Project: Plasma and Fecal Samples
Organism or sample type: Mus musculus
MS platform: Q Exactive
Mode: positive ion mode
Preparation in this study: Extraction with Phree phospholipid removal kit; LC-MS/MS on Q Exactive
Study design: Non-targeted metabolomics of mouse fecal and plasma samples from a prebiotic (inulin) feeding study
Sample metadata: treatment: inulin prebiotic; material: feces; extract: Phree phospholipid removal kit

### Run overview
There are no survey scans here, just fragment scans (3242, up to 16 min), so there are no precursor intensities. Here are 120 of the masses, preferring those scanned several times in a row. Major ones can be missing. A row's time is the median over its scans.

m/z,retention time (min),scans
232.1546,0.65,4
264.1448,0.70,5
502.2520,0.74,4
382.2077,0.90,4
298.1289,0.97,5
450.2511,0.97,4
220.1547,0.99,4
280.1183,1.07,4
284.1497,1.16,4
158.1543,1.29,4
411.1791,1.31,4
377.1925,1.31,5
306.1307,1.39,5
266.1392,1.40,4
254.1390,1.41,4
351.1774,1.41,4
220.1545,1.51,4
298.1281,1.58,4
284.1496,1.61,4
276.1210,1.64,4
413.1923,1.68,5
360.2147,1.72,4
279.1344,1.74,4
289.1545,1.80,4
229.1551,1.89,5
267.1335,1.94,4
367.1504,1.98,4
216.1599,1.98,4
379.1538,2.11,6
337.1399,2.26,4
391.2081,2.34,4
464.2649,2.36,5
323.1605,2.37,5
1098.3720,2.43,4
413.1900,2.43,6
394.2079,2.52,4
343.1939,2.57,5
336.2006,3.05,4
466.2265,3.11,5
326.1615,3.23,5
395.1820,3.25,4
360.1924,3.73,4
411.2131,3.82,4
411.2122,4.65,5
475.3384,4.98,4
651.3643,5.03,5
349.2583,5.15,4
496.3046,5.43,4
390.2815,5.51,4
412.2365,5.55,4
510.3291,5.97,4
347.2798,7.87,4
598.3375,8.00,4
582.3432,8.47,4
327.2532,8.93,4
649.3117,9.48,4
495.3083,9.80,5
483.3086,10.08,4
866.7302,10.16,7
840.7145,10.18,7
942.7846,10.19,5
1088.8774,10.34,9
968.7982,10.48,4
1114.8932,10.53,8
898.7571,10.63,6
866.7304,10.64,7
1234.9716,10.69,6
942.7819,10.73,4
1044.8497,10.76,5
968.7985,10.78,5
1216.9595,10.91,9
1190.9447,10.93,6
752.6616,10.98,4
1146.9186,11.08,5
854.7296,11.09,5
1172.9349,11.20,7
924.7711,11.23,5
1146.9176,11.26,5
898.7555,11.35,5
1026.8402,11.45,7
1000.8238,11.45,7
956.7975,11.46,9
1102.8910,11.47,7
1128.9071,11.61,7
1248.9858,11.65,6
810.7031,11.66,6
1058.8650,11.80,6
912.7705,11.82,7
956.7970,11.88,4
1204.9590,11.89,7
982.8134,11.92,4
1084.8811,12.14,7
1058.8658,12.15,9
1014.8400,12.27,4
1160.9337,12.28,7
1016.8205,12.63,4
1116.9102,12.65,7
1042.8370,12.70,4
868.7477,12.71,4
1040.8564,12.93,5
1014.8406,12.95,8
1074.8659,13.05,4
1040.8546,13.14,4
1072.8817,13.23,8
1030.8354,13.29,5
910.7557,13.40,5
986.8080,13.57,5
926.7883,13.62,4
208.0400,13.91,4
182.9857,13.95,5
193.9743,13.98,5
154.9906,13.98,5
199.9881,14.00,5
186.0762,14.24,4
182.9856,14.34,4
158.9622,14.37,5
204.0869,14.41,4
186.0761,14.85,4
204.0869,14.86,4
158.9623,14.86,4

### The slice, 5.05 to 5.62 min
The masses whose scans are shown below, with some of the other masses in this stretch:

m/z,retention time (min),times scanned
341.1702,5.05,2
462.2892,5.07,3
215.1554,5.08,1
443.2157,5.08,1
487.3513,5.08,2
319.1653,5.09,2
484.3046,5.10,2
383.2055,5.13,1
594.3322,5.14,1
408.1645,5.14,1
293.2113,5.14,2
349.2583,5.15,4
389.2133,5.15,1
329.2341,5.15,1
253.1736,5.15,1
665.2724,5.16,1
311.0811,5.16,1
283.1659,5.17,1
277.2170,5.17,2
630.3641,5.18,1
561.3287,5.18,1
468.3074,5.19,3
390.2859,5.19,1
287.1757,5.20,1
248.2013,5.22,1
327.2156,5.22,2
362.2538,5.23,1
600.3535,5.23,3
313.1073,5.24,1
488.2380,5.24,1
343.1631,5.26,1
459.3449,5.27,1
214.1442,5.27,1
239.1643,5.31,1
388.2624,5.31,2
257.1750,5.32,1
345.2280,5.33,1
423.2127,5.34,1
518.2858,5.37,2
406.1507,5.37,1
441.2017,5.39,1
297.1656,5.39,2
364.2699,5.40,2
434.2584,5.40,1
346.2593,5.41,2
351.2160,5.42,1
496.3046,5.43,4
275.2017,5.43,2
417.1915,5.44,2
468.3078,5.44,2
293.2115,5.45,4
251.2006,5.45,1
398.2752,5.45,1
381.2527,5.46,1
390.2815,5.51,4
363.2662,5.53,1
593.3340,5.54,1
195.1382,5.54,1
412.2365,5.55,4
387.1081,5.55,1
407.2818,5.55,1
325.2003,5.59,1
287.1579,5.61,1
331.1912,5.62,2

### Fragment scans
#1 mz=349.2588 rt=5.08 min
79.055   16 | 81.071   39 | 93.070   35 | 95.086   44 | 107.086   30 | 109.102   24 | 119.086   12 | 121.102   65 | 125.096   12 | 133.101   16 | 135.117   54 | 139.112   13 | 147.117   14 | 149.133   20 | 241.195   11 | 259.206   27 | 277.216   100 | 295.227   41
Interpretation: C18H37O6+; most likely C18H36O6 as [M+H]+. No structure assigned. Likely class: Fatty Acyls.
Ranked candidates for C18H36O6 [M+H]+:
  9,10,12,13-Tetrahydroxyoctadecanoic acid, CCCCCC(O)C(O)CC(O)C(O)CCCCCCCC(=O)O 19%
  O=C(O)CCCCCCCC(O)CCC(O)C(O)CCCCCO (in silico) 5%
  none of these 76%
Assigned peaks:
  295.227 C18H31O3+ (loss of 3 H2O)
  277.216 C18H29O2+
  259.206 C18H27O+
  149.133 C11H17+
  147.117 C11H15+
  139.112 C9H15O+
  135.117 C10H15+
  133.101 C10H13+
  125.096 C8H13O+
  121.102 C9H13+
  119.086 C9H11+
  109.102 C8H13+
  107.086 C8H11+
  95.086 C7H11+
  93.070 C7H9+
  81.071 C6H9+
  79.055 C6H7+

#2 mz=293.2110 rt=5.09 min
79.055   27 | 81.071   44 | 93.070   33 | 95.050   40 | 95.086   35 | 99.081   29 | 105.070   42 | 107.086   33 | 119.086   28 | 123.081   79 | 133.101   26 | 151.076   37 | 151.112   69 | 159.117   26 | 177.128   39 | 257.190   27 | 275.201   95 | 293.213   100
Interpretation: Ion formula C18H29O3+; adduct and structure open. Likely class: Fatty Acyls.
Assigned peaks:
  293.213 C18H29O3+ precursor
  275.201 C18H27O2+ (loss of H2O)
  257.190 C18H25O+ (loss of 2 H2O)
  177.128 C12H17O+ (loss of C6H12O2)
  159.117 C12H15+ (loss of C6H14O3)
  151.112 C10H15O+ (loss of C8H14O2)
  151.076 C9H11O2+ (loss of C9H18O)
  133.101 C10H13+ (loss of C8H16O3)
  123.081 C8H11O+ (loss of C10H18O2)
  119.086 C9H11+ (loss of C9H18O3)
  107.086 C8H11+ (loss of C10H18O3)
  105.070 C8H9+ (loss of C10H20O3)
  99.081 C6H11O+ (loss of C12H18O2)
  95.086 C7H11+ (loss of C11H18O3)
  95.050 C6H7O+ (loss of C12H22O2)
  93.070 C7H9+
  81.071 C6H9+
  79.055 C6H7+

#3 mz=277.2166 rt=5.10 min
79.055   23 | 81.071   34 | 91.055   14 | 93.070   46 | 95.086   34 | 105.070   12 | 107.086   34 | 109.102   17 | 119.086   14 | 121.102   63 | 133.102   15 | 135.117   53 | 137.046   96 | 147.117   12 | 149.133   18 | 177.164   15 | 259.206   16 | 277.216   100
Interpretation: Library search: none. No confident formula. Mass differences fit H2O to 259.206. Fragments with one fitting formula: 149.133 C11H17+, 147.117 C11H15+, 135.117 C10H15+, 133.102 C10H13+, 121.102 C9H13+, 119.086 C9H11+, 109.102 C8H13+, 107.086 C8H11+, 105.070 C8H9+, 95.086 C7H11+, 93.070 C7H9+, 91.055 C7H7+, 81.071 C6H9+, 79.055 C6H7+.

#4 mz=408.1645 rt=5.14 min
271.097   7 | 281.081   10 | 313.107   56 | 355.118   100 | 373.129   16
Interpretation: C20H26NO8+; most likely C20H22O8 as [M+NH4]+. No structure assigned.
Ranked candidates for C20H22O8 [M+NH4]+:
  COc1cc(CCC(=O)O)cc(-c2cc(CCC(=O)O)cc(OC)c2O)c1O 19%
  none of these 81%
Assigned peaks:
  373.129 C20H21O7+ (loss of H2O + NH3)
  355.118 C20H19O6+ (loss of 2 H2O + NH3)
  313.107 C18H17O5+
  281.081 C17H13O4+
  271.097 C16H15O4+ (loss of C4H11NO4)

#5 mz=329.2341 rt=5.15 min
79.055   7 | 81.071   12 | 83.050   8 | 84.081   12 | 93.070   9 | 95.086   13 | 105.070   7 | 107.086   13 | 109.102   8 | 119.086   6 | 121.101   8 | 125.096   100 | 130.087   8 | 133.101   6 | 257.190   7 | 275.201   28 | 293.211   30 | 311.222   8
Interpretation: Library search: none. Ranked ion formulas (unconfirmed): C19H29N4O+ 0.36. Fragments with one fitting formula: 125.096 C8H13O+, 121.101 C9H13+, 119.086 C9H11+, 109.102 C8H13+, 107.086 C8H11+, 105.070 C8H9+, 95.086 C7H11+, 93.070 C7H9+, 84.081 C5H10N+, 83.050 C5H7O+, 81.071 C6H9+, 79.055 C6H7+.

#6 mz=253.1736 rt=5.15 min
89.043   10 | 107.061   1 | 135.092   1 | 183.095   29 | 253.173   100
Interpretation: Ion formula C14H25N2S+; adduct and structure open.
Ranked candidates for C14H24N2S [M+H]+:
  CCC(CC)N(CCCSC)c1ccccn1 (in silico) 13%
  none of these 87%
Assigned peaks:
  253.173 C14H25N2S+ precursor
  183.095 C9H15N2S+ (loss of C5H10)
  89.043 C4H9S+ (loss of C10H16N2)

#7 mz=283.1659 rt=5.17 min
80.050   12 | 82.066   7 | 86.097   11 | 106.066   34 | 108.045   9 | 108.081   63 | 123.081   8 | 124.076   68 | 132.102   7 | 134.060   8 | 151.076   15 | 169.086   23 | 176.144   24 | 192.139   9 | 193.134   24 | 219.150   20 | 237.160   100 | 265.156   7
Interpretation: Tentative composition C14H23N2O4+. Likely class: Carboxylic acids and derivatives.
Assigned peaks:
  265.156 C14H21N2O3+ (loss of H2O)
  237.160 C13H21N2O2+ (loss of CH2O2)
  219.150 C13H19N2O+ (loss of CH2O2 + H2O)
  193.134 C11H17N2O+ (loss of C3H6O3)
  192.139 C12H18NO+ (loss of C2H5NO3)
  176.144 C12H18N+ (loss of C2H5NO4)
  169.086 C9H13O3+ (loss of C5H10N2O)
  151.076 C9H11O2+ (loss of C5H12N2O2)
  134.060 C8H8NO+ (loss of C6H15NO3)
  132.102 C6H14NO2+ (loss of C8H9NO2)
  124.076 C7H10NO+ (loss of C7H13NO3)
  123.081 C8H11O+ (loss of C6H12N2O3)
  108.081 C7H10N+ (loss of C7H13NO4)
  108.045 C6H6NO+ (loss of C8H17NO3)
  106.066 C7H8N+ (loss of C7H15NO4)
  86.097 C5H12N+ (loss of C9H11NO4)
  82.066 C5H8N+
  80.050 C5H6N+

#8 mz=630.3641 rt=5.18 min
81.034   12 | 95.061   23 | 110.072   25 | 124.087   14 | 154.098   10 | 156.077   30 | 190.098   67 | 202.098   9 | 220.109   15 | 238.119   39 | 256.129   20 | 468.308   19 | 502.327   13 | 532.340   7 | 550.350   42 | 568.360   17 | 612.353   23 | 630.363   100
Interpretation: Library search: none. No confident formula. Mass differences fit H2O to 612.353. Fragments with one fitting formula: 156.077 C6H10N3O2+, 154.098 C7H12N3O+, 124.087 C6H10N3+, 95.061 C5H7N2+, 81.034 C5H5O+.

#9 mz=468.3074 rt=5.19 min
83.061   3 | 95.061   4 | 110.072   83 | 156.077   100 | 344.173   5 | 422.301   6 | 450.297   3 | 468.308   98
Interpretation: Ion formula C24H42N3O6+; adduct and structure open.
Assigned peaks:
  468.308 C24H42N3O6+ precursor
  422.301 C23H40N3O4+ (loss of CH2O2)
  156.077 C6H10N3O2+
  110.072 C5H8N3+
  95.061 C5H7N2+

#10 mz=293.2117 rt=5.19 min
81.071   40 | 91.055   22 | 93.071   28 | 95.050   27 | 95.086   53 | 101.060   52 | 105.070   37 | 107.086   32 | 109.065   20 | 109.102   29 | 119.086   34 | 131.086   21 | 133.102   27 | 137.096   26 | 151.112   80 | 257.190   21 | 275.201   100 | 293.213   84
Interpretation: Formula only (level 4): ion C18H29O3+; adduct uncertain.
Assigned peaks:
  293.213 C18H29O3+ precursor
  275.201 C18H27O2+ (loss of H2O)
  257.190 C18H25O+ (loss of 2 H2O)
  151.112 C10H15O+ (loss of C8H14O2)
  137.096 C9H13O+ (loss of C9H16O2)
  133.102 C10H13+ (loss of C8H16O3)
  131.086 C10H11+ (loss of C8H18O3)
  119.086 C9H11+ (loss of C9H18O3)
  109.102 C8H13+ (loss of C10H16O3)
  109.065 C7H9O+ (loss of C11H20O2)
  107.086 C8H11+ (loss of C10H18O3)
  105.070 C8H9+ (loss of C10H20O3)
  101.060 C5H9O2+ (loss of C13H20O)
  95.086 C7H11+ (loss of C11H18O3)
  95.050 C6H7O+ (loss of C12H22O2)
  93.071 C7H9+
  91.055 C7H7+
  81.071 C6H9+

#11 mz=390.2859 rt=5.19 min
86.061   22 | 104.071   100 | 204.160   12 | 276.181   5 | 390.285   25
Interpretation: Ion formula C20H40NO6+; adduct and structure open. This ion alone may not settle the call.
Assigned peaks:
  390.285 C20H40NO6+ precursor
  276.181 C13H26NO5+ (loss of C7H14O)
  204.160 C10H22NO3+ (loss of C10H18O3)
  104.071 C4H10NO2+
  86.061 C4H8NO+

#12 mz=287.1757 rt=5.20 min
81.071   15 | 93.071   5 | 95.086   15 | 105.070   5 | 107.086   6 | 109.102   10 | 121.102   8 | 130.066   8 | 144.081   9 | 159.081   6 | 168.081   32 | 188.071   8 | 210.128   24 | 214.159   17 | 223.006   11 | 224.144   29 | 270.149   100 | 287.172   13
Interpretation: Ion formula C17H23N2O2+; adduct and structure open.
Ranked candidates for C17H22N2O2 [M+H]+:
  CCCCCC1NC(C(=O)O)Cc2c1[nH]c1ccccc21 10%
  none of these 90%
Assigned peaks:
  270.149 C17H20NO2+ (loss of NH3)
  224.144 C16H18N+ (loss of CH5NO2)
  214.159 C15H20N+ (loss of C2H3NO2)
  210.128 C15H16N+ (loss of C2H7NO2)
  188.071 C11H10NO2+ (loss of C6H13N)
  168.081 C12H10N+ (loss of C5H13NO2)
  159.081 C11H11O+ (loss of C6H12N2O)
  144.081 C10H10N+ (loss of C7H13NO2)
  130.066 C9H8N+ (loss of C8H15NO2)
  121.102 C9H13+ (loss of C8H10N2O2)
  109.102 C8H13+ (loss of C9H10N2O2)
  107.086 C8H11+ (loss of C9H12N2O2)
  105.070 C8H9+ (loss of C9H14N2O2)
  95.086 C7H11+ (loss of C10H12N2O2)
  93.071 C7H9+ (loss of C10H14N2O2)
  81.071 C6H9+

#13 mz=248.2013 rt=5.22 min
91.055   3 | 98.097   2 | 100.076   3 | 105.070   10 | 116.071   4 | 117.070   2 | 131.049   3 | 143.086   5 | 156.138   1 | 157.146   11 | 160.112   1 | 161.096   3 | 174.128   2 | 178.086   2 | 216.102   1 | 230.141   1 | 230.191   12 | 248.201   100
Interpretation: C16H26NO+; most likely C16H25NO as [M+H]+. No structure assigned. Likely class: Benzene and substituted derivatives.
Assigned peaks:
  248.201 C16H26NO+ precursor
  230.191 C16H24N+ (loss of H2O)
  174.128 C12H16N+ (loss of C4H10O)
  161.096 C11H13O+ (loss of C5H13N)
  160.112 C11H14N+ (loss of C5H12O)
  156.138 C9H18NO+ (loss of C7H8)
  131.049 C9H7O+
  117.070 C9H9+ (loss of C7H17NO)
  105.070 C8H9+ (loss of C8H17NO)
  100.076 C5H10NO+ (loss of C11H16)
  98.097 C6H12N+ (loss of C10H14O)
  91.055 C7H7+ (loss of C9H19NO)

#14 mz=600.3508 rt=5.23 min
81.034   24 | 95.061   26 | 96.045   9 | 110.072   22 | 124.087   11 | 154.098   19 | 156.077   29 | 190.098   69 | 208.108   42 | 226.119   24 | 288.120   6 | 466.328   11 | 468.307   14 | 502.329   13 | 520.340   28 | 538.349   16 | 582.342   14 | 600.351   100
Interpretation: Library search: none. Ranked ion formulas (unconfirmed): C29H50N3O10+ 0.54; C28H51N5O7P+ 0.11. If right, neutral C29H49N3O10, [M+H]+. Assuming C29H50N3O10+: fragments: 582.342 C29H48N3O9+, 538.349 C28H48N3O7+, 520.340 C28H46N3O6+, 502.329 C28H44N3O5+, 468.307 C24H42N3O6+, 466.328 C25H44N3O5+, 288.120 C11H18N3O6+, 226.119 C10H16N3O3+, 208.108 C10H14N3O2+, 190.098 C10H12N3O+, 156.077 C6H10N3O2+, 154.098 C7H12N3O+, 124.087 C6H10N3+, 110.072 C5H8N3+, 96.045 C5H6NO+, 95.061 C5H7N2+, 81.034 C5H5O+. Mass differences fit H2O to 582.342.

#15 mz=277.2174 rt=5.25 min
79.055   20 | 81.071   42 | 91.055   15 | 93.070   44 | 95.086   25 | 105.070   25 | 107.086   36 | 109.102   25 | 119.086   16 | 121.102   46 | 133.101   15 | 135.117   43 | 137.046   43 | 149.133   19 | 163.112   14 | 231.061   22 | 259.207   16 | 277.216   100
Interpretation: Formula only (level 4): ion C18H29O2+; adduct uncertain.
Assigned peaks:
  277.216 C18H29O2+ precursor
  259.207 C18H27O+ (loss of H2O)
  163.112 C11H15O+ (loss of C7H14O)
  149.133 C11H17+ (loss of C7H12O2)
  135.117 C10H15+ (loss of C8H14O2)
  133.101 C10H13+ (loss of C8H16O2)
  121.102 C9H13+ (loss of C9H16O2)
  119.086 C9H11+ (loss of C9H18O2)
  109.102 C8H13+ (loss of C10H16O2)
  107.086 C8H11+ (loss of C10H18O2)
  105.070 C8H9+ (loss of C10H20O2)
  95.086 C7H11+ (loss of C11H18O2)
  93.070 C7H9+ (loss of C11H20O2)
  91.055 C7H7+ (loss of C11H22O2)
  81.071 C6H9+ (loss of C12H20O2)
  79.055 C6H7+ (loss of C12H22O2)

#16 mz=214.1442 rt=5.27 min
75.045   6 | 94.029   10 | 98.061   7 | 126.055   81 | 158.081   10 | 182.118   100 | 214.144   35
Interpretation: Ion formula C11H20NO3+; adduct and structure open.
Assigned peaks:
  214.144 C11H20NO3+ precursor
  182.118 C10H16NO2+ (loss of CH4O)
  158.081 C7H12NO3+ (loss of C4H8)
  126.055 C6H8NO2+ (loss of C5H12O)
  98.061 C5H8NO+ (loss of C6H12O2)
  94.029 C5H4NO+
  75.045 C3H7O2+ (loss of C8H13NO)

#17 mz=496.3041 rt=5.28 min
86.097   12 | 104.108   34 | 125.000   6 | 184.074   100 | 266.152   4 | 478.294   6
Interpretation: [M+H]+ of PC 15:0, C23H46NO8P.
Assigned peaks:
  478.294 C23H45NO7P+ (loss of H2O)
  266.152 C11H25NO4P+
  184.074 C5H15NO4P+
  125.000 C2H6O4P+
  104.108 C5H14NO+
  86.097 C5H12N+

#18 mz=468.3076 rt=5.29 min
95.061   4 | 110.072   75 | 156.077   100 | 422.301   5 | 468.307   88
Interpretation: Ion formula C24H42N3O6+; adduct and structure open. Likely class: Carboxylic acids and derivatives.
Assigned peaks:
  468.307 C24H42N3O6+ precursor
  422.301 C23H40N3O4+ (loss of CH2O2)
  156.077 C6H10N3O2+
  110.072 C5H8N3+
  95.061 C5H7N2+

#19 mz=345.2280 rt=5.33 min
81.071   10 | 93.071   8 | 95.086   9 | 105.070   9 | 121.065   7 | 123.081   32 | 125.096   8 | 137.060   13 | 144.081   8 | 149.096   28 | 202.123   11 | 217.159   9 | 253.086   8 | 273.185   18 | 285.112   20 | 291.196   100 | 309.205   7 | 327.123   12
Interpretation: C18H33O6+; most likely C18H32O6 as [M+H]+. No structure assigned.
Ranked candidates for C18H32O6 [M+H]+:
  delta14-9-PhytoF, CCC(O)C=CC(O)C1CC(O)C(CCCCCCCC(=O)O)O1 10%
  delta14-10-PhytoF, CCC(O)C=CC1OC(C(O)CCCCCCCC(=O)O)CC1O 5%
  FA 18:2+4O, CCC(O)C1CC(O)C(C=CC(O)CCCCCCCC(=O)O)O1 5%
  none of these 80%
Assigned peaks:
  309.205 C18H29O4+ (loss of 2 H2O)
  291.196 C18H27O3+ (loss of 3 H2O)
  273.185 C18H25O2+
  217.159 C15H21O+
  149.096 C10H13O+
  137.060 C8H9O2+
  125.096 C8H13O+
  123.081 C8H11O+
  121.065 C8H9O+
  105.070 C8H9+
  95.086 C7H11+
  93.071 C7H9+
  81.071 C6H9+

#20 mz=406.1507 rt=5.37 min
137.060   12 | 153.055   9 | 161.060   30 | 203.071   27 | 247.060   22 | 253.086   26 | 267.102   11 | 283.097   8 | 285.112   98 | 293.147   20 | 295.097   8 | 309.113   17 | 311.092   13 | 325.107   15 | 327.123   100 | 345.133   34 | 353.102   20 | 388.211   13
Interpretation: C20H24NO8+; most likely C20H20O8 as [M+NH4]+. No structure assigned.
Ranked candidates for C20H20O8 [M+NH4]+:
  COc1cc(C2Oc3c(OC)cc(CCC(=O)O)cc3C2C(=O)O)ccc1O (in silico) 12%
  COc1cc(C2OC(O)C3C(c4ccc(O)c(OC)c4)OC(=O)C23)ccc1O 4%
  COc1cc(C2c3cc(O)c(OC)cc3C(CC(=O)O)C2C(=O)O)ccc1O 4%
  none of these 80%
Assigned peaks:
  353.102 C20H17O6+ (loss of 2 H2O + NH3)
  345.133 C19H21O6+ (loss of CH3NO2)
  327.123 C19H19O5+ (loss of CH5NO3)
  325.107 C19H17O5+
  311.092 C18H15O5+
  309.113 C19H17O4+
  295.097 C18H15O4+
  285.112 C17H17O4+ (loss of C3H7NO4)
  283.097 C17H15O4+ (loss of C3H9NO4)
  267.102 C17H15O3+ (loss of C3H9NO5)
  253.086 C16H13O3+ (loss of C4H11NO5)
  247.060 C13H11O5+ (loss of C7H13NO3)
  203.071 C12H11O3+
  161.060 C10H9O2+
  153.055 C8H9O3+
  137.060 C8H9O2+

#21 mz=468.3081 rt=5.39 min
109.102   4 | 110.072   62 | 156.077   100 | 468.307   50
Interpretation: Ion formula C24H42N3O6+; adduct and structure open. Likely class: Carboxylic acids and derivatives.
Assigned peaks:
  468.307 C24H42N3O6+ precursor
  156.077 C6H10N3O2+
  110.072 C5H8N3+
  109.102 C8H13+

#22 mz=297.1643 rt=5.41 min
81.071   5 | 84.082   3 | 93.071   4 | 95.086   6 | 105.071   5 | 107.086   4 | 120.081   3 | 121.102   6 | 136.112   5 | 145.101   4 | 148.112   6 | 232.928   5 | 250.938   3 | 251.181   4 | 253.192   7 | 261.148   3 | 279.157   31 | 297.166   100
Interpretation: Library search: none. No confident formula. Fragments with one fitting formula: 148.112 C10H14N+, 145.101 C11H13+, 136.112 C9H14N+, 121.102 C9H13+, 120.081 C8H10N+, 107.086 C8H11+, 105.071 C8H9+, 95.086 C7H11+, 93.071 C7H9+, 84.082 C5H10N+, 81.071 C6H9+.

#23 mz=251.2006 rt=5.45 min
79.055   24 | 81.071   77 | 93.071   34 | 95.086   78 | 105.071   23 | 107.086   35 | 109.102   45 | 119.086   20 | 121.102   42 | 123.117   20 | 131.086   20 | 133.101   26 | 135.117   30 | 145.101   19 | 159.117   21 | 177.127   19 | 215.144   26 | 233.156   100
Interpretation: Ion formula C16H27O2+; adduct and structure open.
Assigned peaks:
  177.127 C12H17O+ (loss of C4H10O)
  135.117 C10H15+ (loss of C6H12O2)
  133.101 C10H13+ (loss of C6H14O2)
  131.086 C10H11+
  123.117 C9H15+ (loss of C7H12O2)
  121.102 C9H13+ (loss of C7H14O2)
  119.086 C9H11+ (loss of C7H16O2)
  109.102 C8H13+ (loss of C8H14O2)
  107.086 C8H11+ (loss of C8H16O2)
  105.071 C8H9+ (loss of C8H18O2)
  95.086 C7H11+ (loss of C9H16O2)
  93.071 C7H9+ (loss of C9H18O2)
  81.071 C6H9+ (loss of C10H18O2)
  79.055 C6H7+ (loss of C10H20O2)

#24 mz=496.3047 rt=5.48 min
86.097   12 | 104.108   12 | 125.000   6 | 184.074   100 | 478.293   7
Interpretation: [M+H]+ of PC 15:0, C23H46NO8P.
Assigned peaks:
  478.293 C23H45NO7P+ (loss of H2O)
  184.074 C5H15NO4P+
  125.000 C2H6O4P+
  104.108 C5H14NO+
  86.097 C5H12N+

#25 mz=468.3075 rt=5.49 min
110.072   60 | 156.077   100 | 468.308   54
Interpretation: Ion formula C24H42N3O6+; adduct and structure open.
Assigned peaks:
  468.308 C24H42N3O6+ precursor
  156.077 C6H10N3O2+
  110.072 C5H8N3+

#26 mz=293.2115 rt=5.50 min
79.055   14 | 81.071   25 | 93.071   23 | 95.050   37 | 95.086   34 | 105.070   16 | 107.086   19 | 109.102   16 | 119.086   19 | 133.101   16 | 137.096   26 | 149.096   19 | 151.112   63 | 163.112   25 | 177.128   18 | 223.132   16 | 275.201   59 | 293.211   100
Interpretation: Ion formula C18H29O3+; adduct and structure open.
Assigned peaks:
  293.211 C18H29O3+ precursor
  275.201 C18H27O2+ (loss of H2O)
  223.132 C13H19O3+ (loss of C5H10)
  177.128 C12H17O+ (loss of C6H12O2)
  163.112 C11H15O+ (loss of C7H14O2)
  151.112 C10H15O+ (loss of C8H14O2)
  149.096 C10H13O+ (loss of C8H16O2)
  137.096 C9H13O+ (loss of C9H16O2)
  133.101 C10H13+ (loss of C8H16O3)
  119.086 C9H11+ (loss of C9H18O3)
  109.102 C8H13+ (loss of C10H16O3)
  107.086 C8H11+ (loss of C10H18O3)
  105.070 C8H9+ (loss of C10H20O3)
  95.086 C7H11+ (loss of C11H18O3)
  95.050 C6H7O+ (loss of C12H22O2)
  93.071 C7H9+
  81.071 C6H9+
  79.055 C6H7+

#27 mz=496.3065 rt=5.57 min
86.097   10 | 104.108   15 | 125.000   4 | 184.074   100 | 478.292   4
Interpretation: [M+H]+ of PC 15:0, C23H46NO8P.
Assigned peaks:
  184.074 C5H15NO4P+
  104.108 C5H14NO+
  86.097 C5H12N+

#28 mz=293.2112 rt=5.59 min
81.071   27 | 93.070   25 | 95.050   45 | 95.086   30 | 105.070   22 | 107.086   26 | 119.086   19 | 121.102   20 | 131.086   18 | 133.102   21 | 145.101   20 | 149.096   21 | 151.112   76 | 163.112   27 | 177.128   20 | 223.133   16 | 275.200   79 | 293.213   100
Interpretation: Precursor ion composition C18H29O3+; no structure assigned.
Assigned peaks:
  293.213 C18H29O3+ precursor
  275.200 C18H27O2+ (loss of H2O)
  223.133 C13H19O3+ (loss of C5H10)
  177.128 C12H17O+ (loss of C6H12O2)
  163.112 C11H15O+ (loss of C7H14O2)
  151.112 C10H15O+ (loss of C8H14O2)
  149.096 C10H13O+ (loss of C8H16O2)
  145.101 C11H13+ (loss of C7H16O3)
  133.102 C10H13+ (loss of C8H16O3)
  131.086 C10H11+ (loss of C8H18O3)
  121.102 C9H13+ (loss of C9H16O3)
  119.086 C9H11+ (loss of C9H18O3)
  107.086 C8H11+ (loss of C10H18O3)
  105.070 C8H9+ (loss of C10H20O3)
  95.086 C7H11+ (loss of C11H18O3)
  95.050 C6H7O+ (loss of C12H22O2)
  93.070 C7H9+
  81.071 C6H9+

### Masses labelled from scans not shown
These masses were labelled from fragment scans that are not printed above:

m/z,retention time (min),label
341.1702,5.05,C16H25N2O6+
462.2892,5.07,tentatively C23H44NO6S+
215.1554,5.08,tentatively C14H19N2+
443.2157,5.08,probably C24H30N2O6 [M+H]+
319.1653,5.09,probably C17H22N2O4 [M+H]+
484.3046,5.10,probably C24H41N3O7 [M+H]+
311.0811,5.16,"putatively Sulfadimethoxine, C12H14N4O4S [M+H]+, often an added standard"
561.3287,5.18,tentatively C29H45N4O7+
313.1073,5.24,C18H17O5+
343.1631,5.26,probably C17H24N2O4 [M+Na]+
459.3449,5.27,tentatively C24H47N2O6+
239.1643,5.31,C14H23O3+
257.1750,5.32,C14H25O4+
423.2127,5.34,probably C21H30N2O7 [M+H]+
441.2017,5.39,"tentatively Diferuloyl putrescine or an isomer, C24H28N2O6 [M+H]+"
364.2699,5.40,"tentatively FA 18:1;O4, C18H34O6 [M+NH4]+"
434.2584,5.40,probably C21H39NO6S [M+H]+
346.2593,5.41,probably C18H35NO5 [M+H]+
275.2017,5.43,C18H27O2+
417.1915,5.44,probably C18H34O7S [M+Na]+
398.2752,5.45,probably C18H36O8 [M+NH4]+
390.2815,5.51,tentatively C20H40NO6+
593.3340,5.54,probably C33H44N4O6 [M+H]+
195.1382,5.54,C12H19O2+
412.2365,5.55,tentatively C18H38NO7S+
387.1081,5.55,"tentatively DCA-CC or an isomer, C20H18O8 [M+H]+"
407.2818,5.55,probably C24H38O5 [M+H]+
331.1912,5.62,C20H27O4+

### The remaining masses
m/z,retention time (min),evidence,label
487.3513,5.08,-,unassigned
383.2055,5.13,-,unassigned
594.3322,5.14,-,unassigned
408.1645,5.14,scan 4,probably C20H22O8 [M+NH4]+
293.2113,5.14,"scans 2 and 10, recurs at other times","C18H29O3+ (perhaps background, or a peak's tail)"
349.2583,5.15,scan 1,probably C18H36O6 [M+H]+
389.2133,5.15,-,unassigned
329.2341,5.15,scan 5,unassigned
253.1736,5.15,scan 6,C14H25N2S+
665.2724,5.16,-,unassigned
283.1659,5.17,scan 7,tentatively C14H23N2O4+
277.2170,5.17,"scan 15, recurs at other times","C18H29O2+ (perhaps background, or a peak's tail)"
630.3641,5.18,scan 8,unassigned
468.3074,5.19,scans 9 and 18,C24H42N3O6+
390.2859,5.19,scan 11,probably C20H40NO6+
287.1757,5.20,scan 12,C17H23N2O2+
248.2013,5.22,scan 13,probably C16H25NO [M+H]+
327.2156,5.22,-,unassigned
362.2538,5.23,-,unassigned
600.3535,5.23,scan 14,unassigned
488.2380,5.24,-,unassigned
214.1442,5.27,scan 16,C11H20NO3+
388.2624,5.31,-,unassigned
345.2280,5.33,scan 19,probably C18H32O6 [M+H]+
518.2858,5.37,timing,probably [M+Na]+ of the molecule that gives 496.3046 (PC 15:0)
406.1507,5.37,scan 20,probably C20H20O8 [M+NH4]+
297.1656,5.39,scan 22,unassigned
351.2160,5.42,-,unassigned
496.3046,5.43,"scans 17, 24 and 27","PC 15:0, C23H46NO8P [M+H]+"
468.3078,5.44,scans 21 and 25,C24H42N3O6+
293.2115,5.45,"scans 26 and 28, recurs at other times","C18H29O3+ (perhaps background, or a peak's tail)"
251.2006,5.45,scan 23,C16H27O2+
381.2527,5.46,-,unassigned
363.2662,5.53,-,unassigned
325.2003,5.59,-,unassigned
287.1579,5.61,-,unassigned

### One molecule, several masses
- At 5.43 min, 2 masses probably come from one molecule, PC 15:0 (C23H46NO8P): 496.3046 [M+H]+ and 518.2858 [M+Na]+.